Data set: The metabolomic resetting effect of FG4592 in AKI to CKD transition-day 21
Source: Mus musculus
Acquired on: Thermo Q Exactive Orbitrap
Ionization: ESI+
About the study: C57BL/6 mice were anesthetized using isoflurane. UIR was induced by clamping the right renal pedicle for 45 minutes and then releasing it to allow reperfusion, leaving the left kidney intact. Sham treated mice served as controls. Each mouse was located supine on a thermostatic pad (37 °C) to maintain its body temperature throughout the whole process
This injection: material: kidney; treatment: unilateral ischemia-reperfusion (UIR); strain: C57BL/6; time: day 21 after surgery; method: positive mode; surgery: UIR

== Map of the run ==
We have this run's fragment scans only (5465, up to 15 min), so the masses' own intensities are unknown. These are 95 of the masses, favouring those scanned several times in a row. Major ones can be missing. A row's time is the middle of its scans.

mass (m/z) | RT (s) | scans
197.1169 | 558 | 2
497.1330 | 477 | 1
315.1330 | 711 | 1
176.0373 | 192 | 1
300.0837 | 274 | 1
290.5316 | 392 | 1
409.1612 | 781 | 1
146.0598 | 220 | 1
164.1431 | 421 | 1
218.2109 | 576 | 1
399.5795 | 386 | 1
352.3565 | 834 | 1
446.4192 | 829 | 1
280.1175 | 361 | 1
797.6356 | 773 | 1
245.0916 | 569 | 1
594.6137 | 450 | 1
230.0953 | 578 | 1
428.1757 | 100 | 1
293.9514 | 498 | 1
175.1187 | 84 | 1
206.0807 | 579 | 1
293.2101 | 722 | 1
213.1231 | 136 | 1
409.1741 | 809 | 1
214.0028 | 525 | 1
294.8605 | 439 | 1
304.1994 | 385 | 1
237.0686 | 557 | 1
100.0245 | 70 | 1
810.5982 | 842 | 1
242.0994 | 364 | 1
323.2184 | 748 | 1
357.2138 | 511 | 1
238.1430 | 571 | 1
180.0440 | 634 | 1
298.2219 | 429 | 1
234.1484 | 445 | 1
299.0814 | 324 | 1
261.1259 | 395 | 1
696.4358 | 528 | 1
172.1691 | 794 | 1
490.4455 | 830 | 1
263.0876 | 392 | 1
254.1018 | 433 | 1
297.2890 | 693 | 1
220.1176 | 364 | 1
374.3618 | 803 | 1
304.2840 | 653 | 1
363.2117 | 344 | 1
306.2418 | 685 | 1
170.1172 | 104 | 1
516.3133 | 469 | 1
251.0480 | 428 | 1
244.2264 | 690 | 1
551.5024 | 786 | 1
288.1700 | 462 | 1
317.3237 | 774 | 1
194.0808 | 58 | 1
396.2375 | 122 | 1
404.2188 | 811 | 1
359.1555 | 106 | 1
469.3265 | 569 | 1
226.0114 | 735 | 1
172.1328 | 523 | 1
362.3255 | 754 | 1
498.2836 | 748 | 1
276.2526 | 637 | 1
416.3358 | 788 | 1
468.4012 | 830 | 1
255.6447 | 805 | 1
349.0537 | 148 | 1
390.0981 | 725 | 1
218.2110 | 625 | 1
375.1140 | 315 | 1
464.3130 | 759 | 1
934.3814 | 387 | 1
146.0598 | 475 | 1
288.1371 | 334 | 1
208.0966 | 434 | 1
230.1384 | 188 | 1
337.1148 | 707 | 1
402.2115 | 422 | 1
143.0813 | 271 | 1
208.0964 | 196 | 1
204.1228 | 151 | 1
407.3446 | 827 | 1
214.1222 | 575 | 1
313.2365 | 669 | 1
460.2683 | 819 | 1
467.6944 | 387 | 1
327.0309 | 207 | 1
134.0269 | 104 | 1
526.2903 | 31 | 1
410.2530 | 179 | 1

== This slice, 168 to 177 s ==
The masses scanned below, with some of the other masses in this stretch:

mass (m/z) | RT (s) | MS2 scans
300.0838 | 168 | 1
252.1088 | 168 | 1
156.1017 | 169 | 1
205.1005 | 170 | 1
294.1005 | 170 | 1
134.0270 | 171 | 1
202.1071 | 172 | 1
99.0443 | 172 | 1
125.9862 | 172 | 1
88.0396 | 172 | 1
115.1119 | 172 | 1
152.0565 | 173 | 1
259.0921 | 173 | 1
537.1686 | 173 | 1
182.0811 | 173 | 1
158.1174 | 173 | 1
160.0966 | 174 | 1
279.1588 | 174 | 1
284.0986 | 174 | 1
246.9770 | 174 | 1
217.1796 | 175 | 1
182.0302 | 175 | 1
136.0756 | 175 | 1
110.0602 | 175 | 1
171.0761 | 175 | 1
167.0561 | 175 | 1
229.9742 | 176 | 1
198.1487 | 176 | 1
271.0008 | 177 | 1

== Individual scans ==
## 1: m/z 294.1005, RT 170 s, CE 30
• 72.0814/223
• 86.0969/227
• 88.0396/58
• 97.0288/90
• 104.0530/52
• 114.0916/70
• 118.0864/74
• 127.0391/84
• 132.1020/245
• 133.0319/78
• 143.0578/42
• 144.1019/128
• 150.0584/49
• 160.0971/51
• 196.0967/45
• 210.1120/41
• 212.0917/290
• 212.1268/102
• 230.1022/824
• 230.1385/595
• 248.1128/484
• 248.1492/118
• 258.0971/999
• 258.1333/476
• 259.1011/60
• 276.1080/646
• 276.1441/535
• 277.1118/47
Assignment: Low-mass fragments fit 160.0971 C7H14NO3+, 144.1019 C7H14NO2+, 132.1020 C6H14NO2+, 127.0391 C6H7O3+, 118.0864 C5H12NO2+, 114.0916 C6H12NO+, 97.0288 C5H5O2+, 88.0396 C3H6NO2+, 86.0969 C5H12N+, 72.0814 C4H10N+. The spectrum may be mixed.

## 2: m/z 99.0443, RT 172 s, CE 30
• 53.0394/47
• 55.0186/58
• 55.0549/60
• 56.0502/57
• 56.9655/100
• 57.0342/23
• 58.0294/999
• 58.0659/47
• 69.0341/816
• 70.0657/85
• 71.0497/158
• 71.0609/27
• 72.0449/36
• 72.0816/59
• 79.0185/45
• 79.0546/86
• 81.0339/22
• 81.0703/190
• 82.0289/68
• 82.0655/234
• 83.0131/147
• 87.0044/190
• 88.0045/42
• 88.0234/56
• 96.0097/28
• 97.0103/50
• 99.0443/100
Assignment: Losses from the precursor: CH2O to 69.0341. Low-mass fragments fit 83.0131 C4H3O2+, 71.0497 C4H7O+, 69.0341 C4H5O+, 55.0549 C4H7+. The spectrum may be mixed.

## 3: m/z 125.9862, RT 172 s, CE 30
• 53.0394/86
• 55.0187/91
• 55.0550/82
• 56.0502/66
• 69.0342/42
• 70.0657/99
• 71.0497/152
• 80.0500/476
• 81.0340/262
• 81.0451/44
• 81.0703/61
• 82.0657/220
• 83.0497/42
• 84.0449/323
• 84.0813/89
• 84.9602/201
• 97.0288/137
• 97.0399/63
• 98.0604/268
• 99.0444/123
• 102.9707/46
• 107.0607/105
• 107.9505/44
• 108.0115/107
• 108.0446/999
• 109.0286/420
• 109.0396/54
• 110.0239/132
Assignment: Not annotated. The spectrum may be mixed.

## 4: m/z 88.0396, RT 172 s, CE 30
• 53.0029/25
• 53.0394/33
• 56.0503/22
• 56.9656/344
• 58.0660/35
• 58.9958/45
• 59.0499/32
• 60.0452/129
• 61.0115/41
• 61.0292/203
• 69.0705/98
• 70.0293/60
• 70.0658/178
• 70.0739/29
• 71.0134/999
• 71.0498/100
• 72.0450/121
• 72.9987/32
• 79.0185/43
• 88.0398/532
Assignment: Losses from the precursor: NH3 to 71.0134. Low-mass fragments fit 72.0450 C3H6NO+, 71.0134 C3H3O2+, 70.0293 C3H4NO+. The spectrum may be mixed.

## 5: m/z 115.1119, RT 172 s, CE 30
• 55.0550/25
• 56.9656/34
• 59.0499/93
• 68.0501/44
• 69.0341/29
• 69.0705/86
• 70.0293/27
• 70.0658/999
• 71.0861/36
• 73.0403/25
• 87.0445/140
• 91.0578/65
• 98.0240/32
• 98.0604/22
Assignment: Low-mass fragments fit 70.0658 C4H8N+, 69.0705 C5H9+. The spectrum may be mixed.

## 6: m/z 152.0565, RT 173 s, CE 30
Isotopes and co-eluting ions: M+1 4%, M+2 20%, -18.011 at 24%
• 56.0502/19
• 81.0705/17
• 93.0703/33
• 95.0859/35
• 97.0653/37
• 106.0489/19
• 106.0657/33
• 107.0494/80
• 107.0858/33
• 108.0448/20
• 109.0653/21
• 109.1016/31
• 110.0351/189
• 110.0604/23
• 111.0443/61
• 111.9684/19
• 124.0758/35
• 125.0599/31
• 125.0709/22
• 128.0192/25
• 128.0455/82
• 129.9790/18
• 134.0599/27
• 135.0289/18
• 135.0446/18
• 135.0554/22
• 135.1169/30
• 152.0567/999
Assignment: Ion formula probably C5H6N5O+. May be an in-source fragment.

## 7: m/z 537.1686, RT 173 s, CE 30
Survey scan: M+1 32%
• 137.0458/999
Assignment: Ion formula probably C20H25N8O10+. (p = 0.80).
Annotated peaks:
- 137.0458 = C5H5N4O+

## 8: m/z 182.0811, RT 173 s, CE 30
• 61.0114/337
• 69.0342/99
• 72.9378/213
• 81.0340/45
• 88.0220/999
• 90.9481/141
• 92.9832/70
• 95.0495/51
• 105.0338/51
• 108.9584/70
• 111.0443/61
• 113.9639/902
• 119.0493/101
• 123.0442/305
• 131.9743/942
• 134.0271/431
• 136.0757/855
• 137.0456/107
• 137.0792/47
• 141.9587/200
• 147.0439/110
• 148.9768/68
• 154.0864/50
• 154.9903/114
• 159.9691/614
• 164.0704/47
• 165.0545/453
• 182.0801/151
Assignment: Ion formula probably C9H12NO3+. Some main peaks are unassigned, so the spectrum may be mixed. The spectrum may be mixed.

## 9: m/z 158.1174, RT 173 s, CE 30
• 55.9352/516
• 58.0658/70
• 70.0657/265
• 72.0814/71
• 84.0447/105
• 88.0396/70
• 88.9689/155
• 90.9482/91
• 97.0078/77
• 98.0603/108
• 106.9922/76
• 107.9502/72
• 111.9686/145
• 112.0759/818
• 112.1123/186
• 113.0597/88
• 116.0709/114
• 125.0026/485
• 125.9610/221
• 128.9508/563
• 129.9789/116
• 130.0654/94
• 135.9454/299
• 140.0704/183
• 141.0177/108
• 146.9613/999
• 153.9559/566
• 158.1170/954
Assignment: Likely formula C8H15NO2 ([M+H]+, ion C8H16NO2+). The spectrum may be mixed.

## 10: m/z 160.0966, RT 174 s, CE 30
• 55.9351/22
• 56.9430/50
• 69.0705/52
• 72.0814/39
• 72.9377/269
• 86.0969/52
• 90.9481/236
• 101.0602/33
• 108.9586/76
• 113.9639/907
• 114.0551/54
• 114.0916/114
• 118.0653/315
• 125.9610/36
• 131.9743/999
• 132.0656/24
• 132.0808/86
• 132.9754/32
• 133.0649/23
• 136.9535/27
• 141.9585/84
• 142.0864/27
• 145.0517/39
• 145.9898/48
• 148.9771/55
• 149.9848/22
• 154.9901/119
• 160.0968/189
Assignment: Ion formula probably C7H14NO3+. Some main peaks are unassigned, so the spectrum may be mixed. The spectrum may be mixed.

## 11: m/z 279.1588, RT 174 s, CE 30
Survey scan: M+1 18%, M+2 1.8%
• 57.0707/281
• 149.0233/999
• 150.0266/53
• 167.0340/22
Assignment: [M+H]+ of C16H22O4; a weak lead is Dibutyl phthalate, CCCCOC(=O)c1ccccc1C(=O)OCCCC or something close to it. (p = 0.55). Likely class: Benzene and substituted derivatives.
Annotated peaks:
- 149.0233 = C8H5O3+
- 57.0707 = C4H9+

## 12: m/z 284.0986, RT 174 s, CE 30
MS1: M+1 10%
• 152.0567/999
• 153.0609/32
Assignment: [M+H]+ of C10H13N5O5; a weak lead is Guanosine, Nc1nc2c(ncn2C2OC(CO)C(O)C2O)c(=O)[nH]1 or something close to it. (p = 0.51). Likely class: Purine nucleosides.
Annotated peaks:
- 152.0567 = C5H6N5O+
Possible structures for C10H13N5O5 [M+H]+ (probability):
- Guanosine, Nc1nc2c(ncn2C2OC(CO)C(O)C2O)c(=O)[nH]1, p=17%
- Nc1c2ncn(C3OC(CO)C(O)C3O)c2nc[n+]1[O-], p=5%
- Crotonoside, Nc1nc(O)nc2c1ncn2C1OC(CO)C(O)C1O, p=3%
- not listed, p=75%

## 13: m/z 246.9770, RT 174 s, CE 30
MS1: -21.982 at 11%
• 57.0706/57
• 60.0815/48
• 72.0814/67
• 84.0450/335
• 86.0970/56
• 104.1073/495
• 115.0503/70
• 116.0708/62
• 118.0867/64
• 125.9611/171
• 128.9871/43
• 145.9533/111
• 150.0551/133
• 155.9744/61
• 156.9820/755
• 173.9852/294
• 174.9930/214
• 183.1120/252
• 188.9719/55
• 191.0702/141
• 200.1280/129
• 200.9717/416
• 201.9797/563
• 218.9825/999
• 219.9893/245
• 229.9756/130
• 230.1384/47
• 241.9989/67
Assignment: Reads as iron adduct ion (FeC6H9NO6+). (p = 0.85)

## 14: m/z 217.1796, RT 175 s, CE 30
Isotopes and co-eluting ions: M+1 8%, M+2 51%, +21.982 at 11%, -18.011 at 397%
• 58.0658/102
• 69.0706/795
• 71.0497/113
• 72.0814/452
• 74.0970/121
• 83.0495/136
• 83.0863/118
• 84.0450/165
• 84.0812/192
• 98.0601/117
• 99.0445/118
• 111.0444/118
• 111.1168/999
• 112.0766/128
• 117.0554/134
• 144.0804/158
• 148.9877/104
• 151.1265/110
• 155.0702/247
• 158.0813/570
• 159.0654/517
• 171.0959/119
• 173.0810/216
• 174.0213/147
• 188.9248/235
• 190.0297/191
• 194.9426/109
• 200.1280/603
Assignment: Low-mass fragments fit 111.1168 C8H15+, 71.0497 C4H7O+, 69.0706 C5H9+.

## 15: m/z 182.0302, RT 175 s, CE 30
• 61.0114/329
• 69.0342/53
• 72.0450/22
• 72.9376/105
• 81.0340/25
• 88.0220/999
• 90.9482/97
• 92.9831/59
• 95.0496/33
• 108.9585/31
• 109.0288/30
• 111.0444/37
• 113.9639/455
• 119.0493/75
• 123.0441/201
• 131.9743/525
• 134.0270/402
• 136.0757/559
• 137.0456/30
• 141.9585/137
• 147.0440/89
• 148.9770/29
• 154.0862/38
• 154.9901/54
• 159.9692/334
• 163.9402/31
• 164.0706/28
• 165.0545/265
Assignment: Likely formula C5H11NO2S2 ([M+H]+, ion C5H12NO2S2+). Some main peaks are unassigned, so the spectrum may be mixed. The spectrum may be mixed.

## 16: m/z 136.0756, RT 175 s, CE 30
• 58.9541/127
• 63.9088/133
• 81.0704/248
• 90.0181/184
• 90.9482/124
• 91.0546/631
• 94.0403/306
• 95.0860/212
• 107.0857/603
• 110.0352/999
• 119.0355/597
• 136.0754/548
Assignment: The ion is C8H10NO+. The spectrum may be mixed.

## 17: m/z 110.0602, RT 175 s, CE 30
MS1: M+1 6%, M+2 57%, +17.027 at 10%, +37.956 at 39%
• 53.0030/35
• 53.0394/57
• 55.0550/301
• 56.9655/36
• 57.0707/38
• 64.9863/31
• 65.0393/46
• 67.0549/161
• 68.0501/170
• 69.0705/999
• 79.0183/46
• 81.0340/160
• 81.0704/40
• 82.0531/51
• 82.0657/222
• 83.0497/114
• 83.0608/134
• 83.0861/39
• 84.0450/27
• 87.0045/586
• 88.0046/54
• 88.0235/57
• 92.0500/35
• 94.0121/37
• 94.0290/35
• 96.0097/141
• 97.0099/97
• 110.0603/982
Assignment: Ion formula probably C6H8NO+. Another ion of the same compound would help confirm this.

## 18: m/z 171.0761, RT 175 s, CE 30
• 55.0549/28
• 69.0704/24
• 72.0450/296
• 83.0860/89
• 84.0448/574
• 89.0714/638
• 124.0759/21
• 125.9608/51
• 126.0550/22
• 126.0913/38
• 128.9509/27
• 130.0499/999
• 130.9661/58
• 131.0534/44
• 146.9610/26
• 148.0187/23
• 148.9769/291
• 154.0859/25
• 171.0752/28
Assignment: Tentatively Aceglutamide, CC(=O)NC(CCC(N)=O)C(=O)O (C7H12N2O4, [M+H-H2O]+). (p = 0.55) The spectrum may be mixed.
Annotated peaks:
- 171.0752 = C7H11N2O3+ (precursor)
- 130.0499 = C5H8NO3+
- 89.0714 = C3H9N2O+
- 84.0448 = C4H6NO+
- 83.0860 = C6H11+
- 72.0450 = C3H6NO+
Possible structures for C7H12N2O4 [M+H-H2O]+ (probability):
- Aceglutamide, CC(=O)NC(CCC(N)=O)C(=O)O, p=55%
- not listed, p=45%

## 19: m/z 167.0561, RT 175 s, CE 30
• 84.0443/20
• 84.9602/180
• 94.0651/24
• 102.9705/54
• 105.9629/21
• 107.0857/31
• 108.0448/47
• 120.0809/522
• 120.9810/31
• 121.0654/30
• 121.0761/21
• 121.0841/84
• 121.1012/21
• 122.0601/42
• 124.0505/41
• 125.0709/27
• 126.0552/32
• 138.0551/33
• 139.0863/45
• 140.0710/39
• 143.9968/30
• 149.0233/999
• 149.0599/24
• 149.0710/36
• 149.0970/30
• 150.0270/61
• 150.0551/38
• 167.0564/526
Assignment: Likely formula C6H6N4O2 ([M+H]+, ion C6H7N4O2+). The spectrum may be mixed.

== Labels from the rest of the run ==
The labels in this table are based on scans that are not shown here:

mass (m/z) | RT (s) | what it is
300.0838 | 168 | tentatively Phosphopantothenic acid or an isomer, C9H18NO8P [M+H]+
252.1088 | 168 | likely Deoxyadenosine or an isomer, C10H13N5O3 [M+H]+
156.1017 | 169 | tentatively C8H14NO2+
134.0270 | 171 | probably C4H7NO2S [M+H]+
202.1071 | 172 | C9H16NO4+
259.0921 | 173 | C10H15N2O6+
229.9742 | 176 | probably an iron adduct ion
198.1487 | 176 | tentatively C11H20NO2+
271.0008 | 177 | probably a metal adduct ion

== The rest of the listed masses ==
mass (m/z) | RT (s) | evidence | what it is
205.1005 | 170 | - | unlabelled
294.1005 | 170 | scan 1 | unlabelled
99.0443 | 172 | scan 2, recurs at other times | unlabelled (perhaps background, or a peak's tail)
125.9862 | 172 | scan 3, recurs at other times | unlabelled (perhaps background, or a peak's tail)
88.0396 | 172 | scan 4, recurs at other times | unlabelled (perhaps background, or a peak's tail)
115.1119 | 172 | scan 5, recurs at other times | unlabelled (perhaps background, or a peak's tail)
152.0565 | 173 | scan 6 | tentatively C5H6N5O+
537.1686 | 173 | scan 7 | tentatively C20H25N8O10+
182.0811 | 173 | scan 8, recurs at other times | tentatively C9H12NO3+ (the spectrum may be mixed) (perhaps background, or a peak's tail)
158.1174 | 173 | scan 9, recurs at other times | probably C8H15NO2 [M+H]+ (the spectrum may be mixed) (perhaps background, or a peak's tail)
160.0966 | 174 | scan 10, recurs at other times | tentatively C7H14NO3+ (the spectrum may be mixed) (perhaps background, or a peak's tail)
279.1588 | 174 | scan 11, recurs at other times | tentatively Dibutyl phthalate or an isomer, C16H22O4 [M+H]+, usually a lab contaminant (perhaps background, or a peak's tail)
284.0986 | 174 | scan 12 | tentatively Guanosine or an isomer, C10H13N5O5 [M+H]+
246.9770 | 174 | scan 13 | probably an iron adduct ion
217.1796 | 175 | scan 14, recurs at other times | unlabelled (perhaps background, or a peak's tail)
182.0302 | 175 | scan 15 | probably C5H11NO2S2 [M+H]+ (the spectrum may be mixed)
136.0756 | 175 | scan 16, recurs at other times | probably C8H10NO+ (the spectrum may be mixed) (perhaps background, or a peak's tail)
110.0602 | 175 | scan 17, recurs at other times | tentatively C6H8NO+ (perhaps background, or a peak's tail)
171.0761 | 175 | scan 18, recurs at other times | tentatively Aceglutamide, C7H12N2O4 [M+H-H2O]+ (the spectrum may be mixed) (perhaps background, or a peak's tail)
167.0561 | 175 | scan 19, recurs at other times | probably C6H6N4O2 [M+H]+ (the spectrum may be mixed) (perhaps background, or a peak's tail)